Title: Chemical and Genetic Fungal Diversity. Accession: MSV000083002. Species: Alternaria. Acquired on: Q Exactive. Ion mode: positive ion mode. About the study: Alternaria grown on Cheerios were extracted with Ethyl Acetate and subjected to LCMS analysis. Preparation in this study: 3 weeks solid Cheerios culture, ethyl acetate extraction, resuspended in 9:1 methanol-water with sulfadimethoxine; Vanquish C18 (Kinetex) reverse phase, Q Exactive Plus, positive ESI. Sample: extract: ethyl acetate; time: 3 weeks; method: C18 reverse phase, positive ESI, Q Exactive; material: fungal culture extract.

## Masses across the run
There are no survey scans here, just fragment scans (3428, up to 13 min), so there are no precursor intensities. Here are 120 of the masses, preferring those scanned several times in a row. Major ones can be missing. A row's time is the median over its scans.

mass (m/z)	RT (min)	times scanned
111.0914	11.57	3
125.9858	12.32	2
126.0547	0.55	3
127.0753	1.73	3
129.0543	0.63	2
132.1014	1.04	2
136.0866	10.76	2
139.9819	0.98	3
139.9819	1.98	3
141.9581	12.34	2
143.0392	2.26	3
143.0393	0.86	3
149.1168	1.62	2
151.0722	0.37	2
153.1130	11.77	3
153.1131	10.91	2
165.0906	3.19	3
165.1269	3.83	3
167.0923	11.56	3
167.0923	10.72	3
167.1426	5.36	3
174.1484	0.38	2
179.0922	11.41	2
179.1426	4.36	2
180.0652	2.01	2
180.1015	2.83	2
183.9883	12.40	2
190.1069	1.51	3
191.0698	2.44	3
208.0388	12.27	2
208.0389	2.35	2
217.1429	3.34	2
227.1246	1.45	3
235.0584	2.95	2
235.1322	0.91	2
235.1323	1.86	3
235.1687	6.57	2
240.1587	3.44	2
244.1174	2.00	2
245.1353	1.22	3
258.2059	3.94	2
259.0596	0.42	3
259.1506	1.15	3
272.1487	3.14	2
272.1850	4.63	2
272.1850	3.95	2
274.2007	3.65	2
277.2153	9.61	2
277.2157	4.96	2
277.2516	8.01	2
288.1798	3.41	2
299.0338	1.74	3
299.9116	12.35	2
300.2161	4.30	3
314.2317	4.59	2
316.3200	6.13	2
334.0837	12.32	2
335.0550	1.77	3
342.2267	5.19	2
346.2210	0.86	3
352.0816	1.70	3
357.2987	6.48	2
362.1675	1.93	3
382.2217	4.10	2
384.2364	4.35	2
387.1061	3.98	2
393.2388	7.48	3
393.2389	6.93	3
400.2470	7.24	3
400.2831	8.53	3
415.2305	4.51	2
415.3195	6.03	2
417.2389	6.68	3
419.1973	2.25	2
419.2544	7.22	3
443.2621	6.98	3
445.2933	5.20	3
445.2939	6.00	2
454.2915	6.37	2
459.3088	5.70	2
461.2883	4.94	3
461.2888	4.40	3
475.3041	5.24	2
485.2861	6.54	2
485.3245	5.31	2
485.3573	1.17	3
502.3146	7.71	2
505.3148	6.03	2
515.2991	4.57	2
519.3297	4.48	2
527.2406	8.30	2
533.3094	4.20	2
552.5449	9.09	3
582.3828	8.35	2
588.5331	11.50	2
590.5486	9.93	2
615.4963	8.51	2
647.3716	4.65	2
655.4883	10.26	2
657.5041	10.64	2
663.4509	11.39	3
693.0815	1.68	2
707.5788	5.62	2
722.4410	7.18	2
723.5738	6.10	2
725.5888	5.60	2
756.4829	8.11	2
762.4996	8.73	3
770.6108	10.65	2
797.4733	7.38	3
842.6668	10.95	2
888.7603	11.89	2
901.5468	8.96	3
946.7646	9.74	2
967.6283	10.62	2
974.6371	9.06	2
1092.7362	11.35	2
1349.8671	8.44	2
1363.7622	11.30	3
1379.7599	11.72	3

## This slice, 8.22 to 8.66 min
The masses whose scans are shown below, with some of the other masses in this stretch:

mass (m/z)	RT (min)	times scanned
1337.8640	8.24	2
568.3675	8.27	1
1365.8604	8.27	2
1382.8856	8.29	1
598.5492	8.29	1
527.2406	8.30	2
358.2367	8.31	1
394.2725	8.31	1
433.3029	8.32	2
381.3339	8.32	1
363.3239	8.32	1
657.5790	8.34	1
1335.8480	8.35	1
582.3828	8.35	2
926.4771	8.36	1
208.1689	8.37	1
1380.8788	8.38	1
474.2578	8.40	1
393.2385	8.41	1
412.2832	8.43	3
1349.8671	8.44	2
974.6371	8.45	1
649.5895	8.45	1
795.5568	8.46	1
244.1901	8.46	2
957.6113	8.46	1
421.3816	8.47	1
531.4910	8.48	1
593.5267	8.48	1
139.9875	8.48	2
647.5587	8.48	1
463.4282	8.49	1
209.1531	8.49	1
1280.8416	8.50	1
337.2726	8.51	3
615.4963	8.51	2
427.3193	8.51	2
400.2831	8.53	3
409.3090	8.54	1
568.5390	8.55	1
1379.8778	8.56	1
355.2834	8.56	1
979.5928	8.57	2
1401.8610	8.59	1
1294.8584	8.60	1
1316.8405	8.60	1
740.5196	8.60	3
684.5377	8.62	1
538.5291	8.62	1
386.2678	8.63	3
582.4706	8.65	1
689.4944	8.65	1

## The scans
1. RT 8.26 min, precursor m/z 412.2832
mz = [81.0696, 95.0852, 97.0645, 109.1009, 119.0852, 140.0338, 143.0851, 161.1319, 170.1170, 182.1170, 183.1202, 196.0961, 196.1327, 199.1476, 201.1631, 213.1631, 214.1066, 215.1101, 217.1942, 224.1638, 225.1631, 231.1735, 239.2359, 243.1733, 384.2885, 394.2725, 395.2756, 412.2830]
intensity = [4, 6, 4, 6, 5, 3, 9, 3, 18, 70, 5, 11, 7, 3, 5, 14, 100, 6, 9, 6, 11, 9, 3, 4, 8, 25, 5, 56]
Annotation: Ion formula C26H38NO3+; adduct and structure open. Confidence 0.99.
Annotated peaks: 412.2830 C26H38NO3+ (precursor) | 394.2725 C26H36NO2+ loss of H2O | 384.2885 C25H38NO2+ loss of CO | 231.1735 C16H23O+ loss of C10H15NO2 | 225.1631 C17H21+ loss of C9H17NO3 | 224.1638 C13H22NO2+ loss of C13H16O | 217.1942 C16H25+ loss of C10H13NO3 | 213.1631 C16H21+ loss of C10H17NO3 | 201.1631 C15H21+ | 196.1327 C11H18NO2+ | 196.0961 C10H14NO3+ | 182.1170 C10H16NO2+ | 170.1170 C9H16NO2+ | 143.0851 C11H11+ | 119.0852 C9H11+ | 109.1009 C8H13+ | 97.0645 C6H9O+ | 95.0852 C7H11+

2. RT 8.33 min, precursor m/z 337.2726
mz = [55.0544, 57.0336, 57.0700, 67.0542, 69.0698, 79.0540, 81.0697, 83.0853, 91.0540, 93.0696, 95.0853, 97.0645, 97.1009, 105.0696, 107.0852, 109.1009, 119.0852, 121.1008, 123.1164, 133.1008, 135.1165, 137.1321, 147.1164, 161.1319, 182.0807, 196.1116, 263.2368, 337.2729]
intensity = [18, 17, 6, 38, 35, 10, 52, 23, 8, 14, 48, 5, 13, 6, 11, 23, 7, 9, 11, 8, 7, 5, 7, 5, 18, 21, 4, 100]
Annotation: Likely the lipid MG 18:2 (C21H38O4, [M+H-H2O]+). Confidence 0.70.
Annotated peaks: 337.2729 C21H37O3+ (precursor) | 263.2368 C18H31O+ loss of C3H6O2 | 161.1319 C12H17+ loss of C9H20O3 | 147.1164 C11H15+ loss of C10H22O3 | 137.1321 C10H17+ | 135.1165 C10H15+ | 133.1008 C10H13+ | 119.0852 C9H11+ | 109.1009 C8H13+ | 107.0852 C8H11+ | 105.0696 C8H9+ | 97.1009 C7H13+ | 97.0645 C6H9O+ | 95.0853 C7H11+ | 93.0696 C7H9+ | 91.0540 C7H7+ | 83.0853 C6H11+ | 81.0697 C6H9+ | 79.0540 C6H7+ | 69.0698 C5H9+ | 67.0542 C5H7+ | 57.0700 C4H9+ | 57.0336 C3H5O+ | 55.0544 C4H7+

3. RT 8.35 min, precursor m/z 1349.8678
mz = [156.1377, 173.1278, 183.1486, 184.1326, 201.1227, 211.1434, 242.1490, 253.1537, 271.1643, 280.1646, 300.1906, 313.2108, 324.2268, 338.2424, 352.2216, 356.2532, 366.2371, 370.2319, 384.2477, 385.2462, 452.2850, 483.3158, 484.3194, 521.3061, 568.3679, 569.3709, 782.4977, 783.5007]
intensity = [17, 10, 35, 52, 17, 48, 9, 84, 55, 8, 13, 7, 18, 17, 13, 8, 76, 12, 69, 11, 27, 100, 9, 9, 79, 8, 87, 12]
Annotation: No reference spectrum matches. No confident formula. Small ions: 173.1278 C8H17N2O2+, 156.1377 C9H18NO+.

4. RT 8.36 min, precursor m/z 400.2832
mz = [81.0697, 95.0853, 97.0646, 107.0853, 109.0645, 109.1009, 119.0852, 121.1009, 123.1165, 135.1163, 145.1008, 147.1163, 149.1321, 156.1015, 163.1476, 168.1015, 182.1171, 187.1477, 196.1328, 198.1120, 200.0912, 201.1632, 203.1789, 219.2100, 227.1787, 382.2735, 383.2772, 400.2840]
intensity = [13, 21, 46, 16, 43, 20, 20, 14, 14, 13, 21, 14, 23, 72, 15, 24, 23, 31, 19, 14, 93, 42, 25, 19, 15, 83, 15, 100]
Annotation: Ion C25H38NO3+, likely [M+H]+ of C25H37NO3; structure open. Confidence 0.91.
Annotated peaks: 400.2840 C25H38NO3+ (precursor) | 382.2735 C25H36NO2+ loss of H2O | 227.1787 C17H23+ loss of C8H15NO3 | 219.2100 C16H27+ loss of C9H11NO3 | 203.1789 C15H23+ loss of C10H15NO3 | 201.1632 C15H21+ loss of C10H17NO3 | 198.1120 C10H16NO3+ | 196.1328 C11H18NO2+ | 187.1477 C14H19+ | 182.1171 C10H16NO2+ | 168.1015 C9H14NO2+ | 163.1476 C12H19+ | 156.1015 C8H14NO2+ | 149.1321 C11H17+ | 147.1163 C11H15+ | 145.1008 C11H13+ | 135.1163 C10H15+ | 119.0852 C9H11+ | 109.1009 C8H13+ | 109.0645 C7H9O+ | 107.0853 C8H11+ | 97.0646 C6H9O+ | 95.0853 C7H11+ | 81.0697 C6H9+

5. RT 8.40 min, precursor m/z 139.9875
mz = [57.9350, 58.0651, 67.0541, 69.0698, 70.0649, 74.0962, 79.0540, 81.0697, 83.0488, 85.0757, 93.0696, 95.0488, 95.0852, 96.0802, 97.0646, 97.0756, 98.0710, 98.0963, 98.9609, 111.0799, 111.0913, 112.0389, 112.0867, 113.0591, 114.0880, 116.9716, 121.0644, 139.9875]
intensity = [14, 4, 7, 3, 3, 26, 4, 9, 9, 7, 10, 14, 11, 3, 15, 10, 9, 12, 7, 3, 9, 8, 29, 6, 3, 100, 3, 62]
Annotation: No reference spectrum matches. No confident formula.

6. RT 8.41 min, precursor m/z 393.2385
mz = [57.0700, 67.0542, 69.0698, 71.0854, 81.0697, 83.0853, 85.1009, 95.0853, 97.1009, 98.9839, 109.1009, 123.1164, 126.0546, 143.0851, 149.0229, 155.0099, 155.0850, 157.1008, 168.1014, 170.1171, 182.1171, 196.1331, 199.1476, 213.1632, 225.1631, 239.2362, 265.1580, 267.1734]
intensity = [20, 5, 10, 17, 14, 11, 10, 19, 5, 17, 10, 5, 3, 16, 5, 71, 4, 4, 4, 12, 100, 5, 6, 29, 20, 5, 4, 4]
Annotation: Ion formula probably C19H38O6P+. Confidence 0.76.
Possible structures for C19H37O6P [M+H]+ (probability): CPA(16:0/0:0), CCCCCCCCCCCCCCCC(=O)OCC1COP(=O)(O)O1, p=13% | other, p=87%
Annotated peaks: 239.2362 C16H31O+ loss of C3H7O5P | 225.1631 C17H21+ | 213.1632 C16H21+ | 199.1476 C15H19+ | 155.0099 C3H8O5P+ | 149.0229 C8H5O3+ | 143.0851 C11H11+ | 109.1009 C8H13+ | 98.9839 H4O4P+ | 97.1009 C7H13+ | 95.0853 C7H11+ | 85.1009 C6H13+ | 83.0853 C6H11+ | 81.0697 C6H9+ | 71.0854 C5H11+ | 69.0698 C5H9+ | 67.0542 C5H7+ | 57.0700 C4H9+

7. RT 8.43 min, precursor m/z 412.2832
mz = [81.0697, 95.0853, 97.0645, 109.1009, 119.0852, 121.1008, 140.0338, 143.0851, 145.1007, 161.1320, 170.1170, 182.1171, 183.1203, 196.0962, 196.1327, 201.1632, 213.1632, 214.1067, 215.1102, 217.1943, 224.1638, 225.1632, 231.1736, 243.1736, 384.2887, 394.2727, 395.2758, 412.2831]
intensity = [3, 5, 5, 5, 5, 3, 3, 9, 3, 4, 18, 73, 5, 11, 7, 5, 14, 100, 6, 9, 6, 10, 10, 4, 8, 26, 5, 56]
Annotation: Ion formula C26H38NO3+; adduct and structure open. Confidence 0.99.
Annotated peaks: 412.2831 C26H38NO3+ (precursor) | 394.2727 C26H36NO2+ loss of H2O | 384.2887 C25H38NO2+ loss of CO | 231.1736 C16H23O+ loss of C10H15NO2 | 225.1632 C17H21+ loss of C9H17NO3 | 224.1638 C13H22NO2+ loss of C13H16O | 217.1943 C16H25+ loss of C10H13NO3 | 213.1632 C16H21+ loss of C10H17NO3 | 201.1632 C15H21+ | 196.1327 C11H18NO2+ | 196.0962 C10H14NO3+ | 182.1171 C10H16NO2+ | 170.1170 C9H16NO2+ | 143.0851 C11H11+ | 119.0852 C9H11+ | 109.1009 C8H13+ | 97.0645 C6H9O+ | 95.0853 C7H11+

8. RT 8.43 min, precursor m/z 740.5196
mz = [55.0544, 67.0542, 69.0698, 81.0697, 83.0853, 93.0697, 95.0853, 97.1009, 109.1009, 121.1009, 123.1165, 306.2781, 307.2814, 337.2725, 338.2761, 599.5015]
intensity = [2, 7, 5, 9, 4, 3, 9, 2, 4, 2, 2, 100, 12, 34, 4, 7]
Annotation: Ion C41H75NO8P+, likely [M+H]+ of C41H74NO8P; structure open. Confidence 0.99.
Annotated peaks: 599.5015 C39H67O4+ loss of C2H8NO4P | 337.2725 C21H37O3+ | 306.2781 C20H36NO+ | 95.0853 C7H11+ | 81.0697 C6H9+ | 69.0698 C5H9+ | 67.0542 C5H7+

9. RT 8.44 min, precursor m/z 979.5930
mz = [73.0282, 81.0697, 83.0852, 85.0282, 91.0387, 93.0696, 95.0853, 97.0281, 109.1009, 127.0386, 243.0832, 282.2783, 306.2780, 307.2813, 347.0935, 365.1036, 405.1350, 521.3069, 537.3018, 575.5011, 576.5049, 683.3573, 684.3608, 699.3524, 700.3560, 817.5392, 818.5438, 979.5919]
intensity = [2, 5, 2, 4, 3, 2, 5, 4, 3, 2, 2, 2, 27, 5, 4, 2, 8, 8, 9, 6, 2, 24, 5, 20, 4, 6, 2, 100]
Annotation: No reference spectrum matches. No confident formula. Losses from the precursor: C6H10O5 to 817.5392. Small ions: 127.0386 C6H7O3+, 109.1009 C8H13+, 97.0281 C5H5O2+, 95.0853 C7H11+, 93.0696 C7H9+, 91.0387 C3H7O3+, 85.0282 C4H5O2+, 83.0852 C6H11+, 81.0697 C6H9+, 73.0282 C3H5O2+.

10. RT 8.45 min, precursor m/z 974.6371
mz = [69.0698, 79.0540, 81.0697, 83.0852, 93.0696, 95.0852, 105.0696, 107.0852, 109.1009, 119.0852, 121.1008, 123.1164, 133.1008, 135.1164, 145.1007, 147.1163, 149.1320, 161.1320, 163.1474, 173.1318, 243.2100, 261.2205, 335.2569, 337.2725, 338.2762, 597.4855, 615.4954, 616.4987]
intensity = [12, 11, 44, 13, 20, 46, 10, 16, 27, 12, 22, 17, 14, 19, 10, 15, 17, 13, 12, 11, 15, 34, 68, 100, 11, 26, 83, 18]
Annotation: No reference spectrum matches. No confident formula. Small ions: 173.1318 C13H17+, 163.1474 C12H19+, 161.1320 C12H17+, 149.1320 C11H17+, 147.1163 C11H15+, 145.1007 C11H13+, 135.1164 C10H15+, 133.1008 C10H13+, 119.0852 C9H11+, 109.1009 C8H13+, 107.0852 C8H11+, 105.0696 C8H9+, 95.0852 C7H11+, 93.0696 C7H9+, 83.0852 C6H11+, 81.0697 C6H9+, 79.0540 C6H7+, 69.0698 C5H9+.

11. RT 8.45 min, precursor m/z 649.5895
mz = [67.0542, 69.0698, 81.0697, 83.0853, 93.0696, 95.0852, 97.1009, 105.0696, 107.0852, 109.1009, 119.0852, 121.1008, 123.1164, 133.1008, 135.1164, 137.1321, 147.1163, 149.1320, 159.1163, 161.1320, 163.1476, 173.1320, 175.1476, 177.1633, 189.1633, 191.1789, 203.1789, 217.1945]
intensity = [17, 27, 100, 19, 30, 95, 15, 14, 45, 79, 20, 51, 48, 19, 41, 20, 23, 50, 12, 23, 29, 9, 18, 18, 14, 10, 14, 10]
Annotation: Tentatively the lipid CE 18:2 (C45H76O2, [M+H]+). Confidence 0.67.
Annotated peaks: 217.1945 C16H25+ | 203.1789 C15H23+ | 191.1789 C14H23+ | 189.1633 C14H21+ | 177.1633 C13H21+ | 175.1476 C13H19+ | 173.1320 C13H17+ | 163.1476 C12H19+ | 161.1320 C12H17+ | 159.1163 C12H15+ | 149.1320 C11H17+ | 147.1163 C11H15+ | 137.1321 C10H17+ | 135.1164 C10H15+ | 133.1008 C10H13+ | 119.0852 C9H11+ | 109.1009 C8H13+ | 107.0852 C8H11+ | 105.0696 C8H9+ | 97.1009 C7H13+ | 95.0852 C7H11+ | 93.0696 C7H9+ | 83.0853 C6H11+ | 81.0697 C6H9+ | 69.0698 C5H9+ | 67.0542 C5H7+

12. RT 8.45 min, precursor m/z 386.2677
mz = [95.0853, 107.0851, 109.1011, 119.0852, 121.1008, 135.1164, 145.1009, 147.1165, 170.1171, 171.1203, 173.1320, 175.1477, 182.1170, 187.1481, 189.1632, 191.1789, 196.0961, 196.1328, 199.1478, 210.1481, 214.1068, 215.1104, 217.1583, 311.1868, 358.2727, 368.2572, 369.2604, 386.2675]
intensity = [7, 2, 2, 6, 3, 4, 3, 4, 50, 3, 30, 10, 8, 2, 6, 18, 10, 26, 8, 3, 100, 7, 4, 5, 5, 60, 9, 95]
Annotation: Ion C24H36NO3+, likely [M+H]+ of C24H35NO3; structure open. Confidence 0.92.
Annotated peaks: 386.2675 C24H36NO3+ (precursor) | 368.2572 C24H34NO2+ loss of H2O | 358.2727 C23H36NO2+ loss of CO | 199.1478 C15H19+ loss of C9H17NO3 | 196.1328 C11H18NO2+ loss of C13H18O | 196.0961 C10H14NO3+ loss of C14H22 | 191.1789 C14H23+ loss of C10H13NO3 | 189.1632 C14H21+ loss of C10H15NO3 | 182.1170 C10H16NO2+ | 175.1477 C13H19+ | 173.1320 C13H17+ | 170.1171 C9H16NO2+ | 147.1165 C11H15+ | 119.0852 C9H11+ | 95.0853 C7H11+

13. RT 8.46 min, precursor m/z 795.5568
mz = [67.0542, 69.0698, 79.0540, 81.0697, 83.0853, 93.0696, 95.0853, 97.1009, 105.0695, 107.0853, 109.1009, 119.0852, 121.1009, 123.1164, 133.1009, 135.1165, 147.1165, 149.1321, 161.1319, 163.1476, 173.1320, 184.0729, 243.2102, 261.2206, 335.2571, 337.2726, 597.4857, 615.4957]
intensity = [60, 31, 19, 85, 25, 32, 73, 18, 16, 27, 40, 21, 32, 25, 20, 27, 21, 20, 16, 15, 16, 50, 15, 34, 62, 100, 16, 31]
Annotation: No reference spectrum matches. No confident formula. Losses from the precursor: C6H12O6 to 615.4957. Small ions: 173.1320 C13H17+, 163.1476 C12H19+, 161.1319 C12H17+, 149.1321 C11H17+, 147.1165 C11H15+, 135.1165 C10H15+, 133.1009 C10H13+, 119.0852 C9H11+, 109.1009 C8H13+, 107.0853 C8H11+, 105.0695 C8H9+, 97.1009 C7H13+, 95.0853 C7H11+, 93.0696 C7H9+, 83.0853 C6H11+, 81.0697 C6H9+, 79.0540 C6H7+, 69.0698 C5H9+, 67.0542 C5H7+.

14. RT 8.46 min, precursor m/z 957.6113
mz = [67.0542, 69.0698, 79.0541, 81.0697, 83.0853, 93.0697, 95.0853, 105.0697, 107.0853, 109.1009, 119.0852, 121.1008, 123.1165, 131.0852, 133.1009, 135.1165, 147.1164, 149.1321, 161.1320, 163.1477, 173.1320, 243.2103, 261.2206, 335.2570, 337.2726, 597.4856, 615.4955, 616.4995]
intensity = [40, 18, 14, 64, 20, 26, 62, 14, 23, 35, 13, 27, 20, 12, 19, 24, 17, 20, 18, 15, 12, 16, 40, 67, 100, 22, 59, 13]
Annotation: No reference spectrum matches. No confident formula. Small ions: 173.1320 C13H17+, 163.1477 C12H19+, 161.1320 C12H17+, 149.1321 C11H17+, 147.1164 C11H15+, 135.1165 C10H15+, 133.1009 C10H13+, 131.0852 C10H11+, 119.0852 C9H11+, 109.1009 C8H13+, 107.0853 C8H11+, 105.0697 C8H9+, 95.0853 C7H11+, 93.0697 C7H9+, 83.0853 C6H11+, 81.0697 C6H9+, 79.0541 C6H7+, 69.0698 C5H9+, 67.0542 C5H7+.

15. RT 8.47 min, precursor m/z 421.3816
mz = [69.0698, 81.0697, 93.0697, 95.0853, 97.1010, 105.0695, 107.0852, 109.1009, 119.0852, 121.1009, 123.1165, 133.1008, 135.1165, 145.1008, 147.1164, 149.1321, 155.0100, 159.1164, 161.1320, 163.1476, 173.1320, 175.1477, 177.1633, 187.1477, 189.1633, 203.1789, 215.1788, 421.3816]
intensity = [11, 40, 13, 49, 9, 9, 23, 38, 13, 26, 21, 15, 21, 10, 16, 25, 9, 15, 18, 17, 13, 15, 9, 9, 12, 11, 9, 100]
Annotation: Ion formula C31H49+; adduct and structure open. Confidence 0.91.
Annotated peaks: 421.3816 C31H49+ (precursor) | 215.1788 C16H23+ | 203.1789 C15H23+ | 189.1633 C14H21+ | 187.1477 C14H19+ | 177.1633 C13H21+ | 175.1477 C13H19+ | 173.1320 C13H17+ | 163.1476 C12H19+ | 161.1320 C12H17+ | 159.1164 C12H15+ | 149.1321 C11H17+ | 147.1164 C11H15+ | 145.1008 C11H13+ | 135.1165 C10H15+ | 133.1008 C10H13+ | 119.0852 C9H11+ | 109.1009 C8H13+ | 107.0852 C8H11+ | 105.0695 C8H9+ | 97.1010 C7H13+ | 95.0853 C7H11+ | 93.0697 C7H9+ | 81.0697 C6H9+ | 69.0698 C5H9+

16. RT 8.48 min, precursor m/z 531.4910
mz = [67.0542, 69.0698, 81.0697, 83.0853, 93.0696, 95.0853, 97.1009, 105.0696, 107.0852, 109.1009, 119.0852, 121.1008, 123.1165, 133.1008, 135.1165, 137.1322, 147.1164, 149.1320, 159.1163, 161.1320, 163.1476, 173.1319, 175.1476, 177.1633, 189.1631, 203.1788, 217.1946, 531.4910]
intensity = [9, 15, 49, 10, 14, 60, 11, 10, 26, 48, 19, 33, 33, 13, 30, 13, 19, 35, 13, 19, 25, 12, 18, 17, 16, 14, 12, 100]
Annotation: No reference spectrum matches. Candidate ion formulas, none certain: C39H63+, score 0.84. If C39H63+: fragments: 217.1946 C16H25+, 203.1788 C15H23+, 189.1631 C14H21+, 177.1633 C13H21+, 175.1476 C13H19+, 173.1319 C13H17+, 163.1476 C12H19+, 161.1320 C12H17+, 159.1163 C12H15+, 149.1320 C11H17+, 147.1164 C11H15+, 137.1322 C10H17+, 135.1165 C10H15+, 133.1008 C10H13+, 119.0852 C9H11+, 109.1009 C8H13+, 107.0852 C8H11+, 105.0696 C8H9+, 97.1009 C7H13+, 95.0853 C7H11+, 93.0696 C7H9+, 83.0853 C6H11+, 81.0697 C6H9+, 69.0698 C5H9+, 67.0542 C5H7+.

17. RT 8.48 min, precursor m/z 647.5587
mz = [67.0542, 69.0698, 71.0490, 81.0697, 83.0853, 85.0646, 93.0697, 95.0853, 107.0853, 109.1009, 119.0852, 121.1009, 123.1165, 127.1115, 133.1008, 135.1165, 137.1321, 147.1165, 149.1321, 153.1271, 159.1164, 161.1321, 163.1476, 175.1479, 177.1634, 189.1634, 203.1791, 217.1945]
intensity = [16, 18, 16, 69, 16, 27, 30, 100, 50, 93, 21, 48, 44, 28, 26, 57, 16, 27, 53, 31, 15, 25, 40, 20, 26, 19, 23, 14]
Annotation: Ion formula probably C41H75O5+. Confidence 0.77.
Annotated peaks: 217.1945 C16H25+ | 203.1791 C15H23+ | 189.1634 C14H21+ | 177.1634 C13H21+ | 175.1479 C13H19+ | 163.1476 C12H19+ | 161.1321 C12H17+ | 159.1164 C12H15+ | 153.1271 C10H17O+ | 149.1321 C11H17+ | 147.1165 C11H15+ | 137.1321 C10H17+ | 135.1165 C10H15+ | 133.1008 C10H13+ | 127.1115 C8H15O+ | 119.0852 C9H11+ | 109.1009 C8H13+ | 107.0853 C8H11+ | 95.0853 C7H11+ | 93.0697 C7H9+ | 85.0646 C5H9O+ | 83.0853 C6H11+ | 81.0697 C6H9+ | 71.0490 C4H7O+ | 69.0698 C5H9+ | 67.0542 C5H7+

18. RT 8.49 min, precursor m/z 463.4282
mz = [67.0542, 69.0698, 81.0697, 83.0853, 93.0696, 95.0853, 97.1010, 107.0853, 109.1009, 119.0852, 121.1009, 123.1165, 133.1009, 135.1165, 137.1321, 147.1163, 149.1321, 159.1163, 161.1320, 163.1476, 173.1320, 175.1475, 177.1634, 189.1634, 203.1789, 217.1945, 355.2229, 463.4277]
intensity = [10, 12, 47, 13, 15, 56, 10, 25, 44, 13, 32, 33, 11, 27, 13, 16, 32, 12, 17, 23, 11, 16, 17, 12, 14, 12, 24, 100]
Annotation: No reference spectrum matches. Candidate ion formulas, none certain: C34H55+, score 0.78. If C34H55+: assigned product ions: 217.1945 C16H25+, 203.1789 C15H23+, 189.1634 C14H21+, 177.1634 C13H21+, 175.1475 C13H19+, 173.1320 C13H17+, 163.1476 C12H19+, 161.1320 C12H17+, 159.1163 C12H15+, 149.1321 C11H17+, 147.1163 C11H15+, 137.1321 C10H17+, 135.1165 C10H15+, 133.1009 C10H13+, 119.0852 C9H11+, 109.1009 C8H13+, 107.0853 C8H11+, 97.1010 C7H13+, 95.0853 C7H11+, 93.0696 C7H9+, 83.0853 C6H11+, 81.0697 C6H9+, 69.0698 C5H9+, 67.0542 C5H7+.

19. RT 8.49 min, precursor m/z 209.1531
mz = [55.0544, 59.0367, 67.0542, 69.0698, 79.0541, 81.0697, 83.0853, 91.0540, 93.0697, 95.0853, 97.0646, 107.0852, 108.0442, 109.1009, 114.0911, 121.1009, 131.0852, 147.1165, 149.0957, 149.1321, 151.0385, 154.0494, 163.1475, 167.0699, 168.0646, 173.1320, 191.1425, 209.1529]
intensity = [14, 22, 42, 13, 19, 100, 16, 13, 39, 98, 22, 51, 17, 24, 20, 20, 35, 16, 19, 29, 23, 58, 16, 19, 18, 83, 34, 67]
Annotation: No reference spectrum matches. No confident formula. Losses from the precursor: H2O to 191.1425, 2 H2O to 173.1320, CH2O2 to 163.1475, C2H4O2 to 149.1321. Small ions: 163.1475 C12H19+, 149.1321 C11H17+, 149.0957 C10H13O+, 147.1165 C11H15+, 109.1009 C8H13+, 107.0852 C8H11+, 97.0646 C6H9O+, 95.0853 C7H11+, 93.0697 C7H9+, 91.0540 C7H7+, 83.0853 C6H11+, 81.0697 C6H9+, 79.0541 C6H7+, 69.0698 C5H9+, 67.0542 C5H7+, 55.0544 C4H7+.

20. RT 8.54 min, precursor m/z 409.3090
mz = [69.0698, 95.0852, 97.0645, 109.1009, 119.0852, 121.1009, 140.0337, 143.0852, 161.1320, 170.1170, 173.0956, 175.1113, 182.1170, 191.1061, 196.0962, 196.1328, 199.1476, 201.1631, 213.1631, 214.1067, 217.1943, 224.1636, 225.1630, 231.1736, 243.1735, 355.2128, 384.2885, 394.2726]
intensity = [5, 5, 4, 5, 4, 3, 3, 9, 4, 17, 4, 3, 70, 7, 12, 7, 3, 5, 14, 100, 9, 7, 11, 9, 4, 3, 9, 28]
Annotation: Ion formula C28H41O2+; adduct and structure open. A better scan would help confirm this. Some main peaks are unassigned, so the spectrum may be mixed.

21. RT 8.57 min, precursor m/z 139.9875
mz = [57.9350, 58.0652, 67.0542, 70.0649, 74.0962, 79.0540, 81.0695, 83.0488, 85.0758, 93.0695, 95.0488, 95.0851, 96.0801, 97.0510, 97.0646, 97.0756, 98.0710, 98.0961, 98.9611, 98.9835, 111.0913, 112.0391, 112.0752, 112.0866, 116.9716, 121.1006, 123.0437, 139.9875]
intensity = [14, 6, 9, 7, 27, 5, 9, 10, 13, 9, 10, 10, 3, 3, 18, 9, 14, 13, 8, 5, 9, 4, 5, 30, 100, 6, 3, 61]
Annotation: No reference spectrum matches. No confident formula.

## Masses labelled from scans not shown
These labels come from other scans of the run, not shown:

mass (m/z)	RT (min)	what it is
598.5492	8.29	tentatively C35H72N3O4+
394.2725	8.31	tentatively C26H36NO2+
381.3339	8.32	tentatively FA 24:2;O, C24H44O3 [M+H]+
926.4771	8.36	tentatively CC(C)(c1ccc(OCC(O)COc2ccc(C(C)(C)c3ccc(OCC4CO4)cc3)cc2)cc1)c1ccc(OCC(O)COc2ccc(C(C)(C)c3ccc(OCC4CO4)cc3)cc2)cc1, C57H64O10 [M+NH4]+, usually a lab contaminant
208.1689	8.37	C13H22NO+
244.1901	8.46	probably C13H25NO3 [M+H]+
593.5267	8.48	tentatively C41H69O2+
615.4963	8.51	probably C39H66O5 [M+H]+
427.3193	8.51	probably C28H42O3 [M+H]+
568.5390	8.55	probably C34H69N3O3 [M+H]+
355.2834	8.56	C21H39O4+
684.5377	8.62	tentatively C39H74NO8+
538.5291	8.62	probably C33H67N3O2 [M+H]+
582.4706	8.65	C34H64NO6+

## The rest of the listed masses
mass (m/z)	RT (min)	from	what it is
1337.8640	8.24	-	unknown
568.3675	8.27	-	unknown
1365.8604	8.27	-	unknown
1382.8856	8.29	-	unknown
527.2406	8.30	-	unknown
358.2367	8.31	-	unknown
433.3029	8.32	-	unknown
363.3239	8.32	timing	probably [M+H-H2O]+ of the molecule that gives 381.3339 (tentatively FA 24:2;O)
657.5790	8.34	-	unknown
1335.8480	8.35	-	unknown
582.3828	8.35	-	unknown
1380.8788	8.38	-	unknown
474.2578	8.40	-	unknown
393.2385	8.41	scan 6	tentatively C19H38O6P+
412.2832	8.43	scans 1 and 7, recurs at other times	C26H38NO3+ (perhaps background, or a peak's tail)
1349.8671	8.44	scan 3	unknown
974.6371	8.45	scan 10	unknown
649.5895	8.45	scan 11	tentatively CE 18:2, C45H76O2 [M+H]+
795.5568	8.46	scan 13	unknown
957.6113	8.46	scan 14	unknown
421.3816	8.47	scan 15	C31H49+
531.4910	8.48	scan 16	unknown
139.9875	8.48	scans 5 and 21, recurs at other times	unknown (perhaps background, or a peak's tail)
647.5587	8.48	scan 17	tentatively C41H75O5+
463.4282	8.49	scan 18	unknown
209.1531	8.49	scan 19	unknown
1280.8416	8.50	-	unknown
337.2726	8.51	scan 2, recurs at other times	likely MG 18:2, C21H38O4 [M+H-H2O]+ (perhaps background, or a peak's tail)
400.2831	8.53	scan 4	probably C25H37NO3 [M+H]+
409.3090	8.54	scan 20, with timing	probably [M+H-H2O]+ of the molecule that gives 427.3193 (C28H42O3)
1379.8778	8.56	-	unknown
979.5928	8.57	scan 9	unknown
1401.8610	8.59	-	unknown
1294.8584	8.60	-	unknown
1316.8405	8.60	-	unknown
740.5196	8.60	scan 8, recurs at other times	probably C41H74NO8P [M+H]+ (perhaps background, or a peak's tail)
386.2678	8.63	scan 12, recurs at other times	probably C24H35NO3 [M+H]+ (perhaps background, or a peak's tail)
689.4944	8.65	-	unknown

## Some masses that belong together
- At 8.32 min, 2 masses probably come from one molecule, tentatively FA 24:2;O (C24H44O3): 381.3339 [M+H]+ and 363.3239 [M+H-H2O]+.
- At 8.51 min, 2 masses probably come from one molecule, C28H42O3: 427.3193 [M+H]+ and 409.3090 [M+H-H2O]+.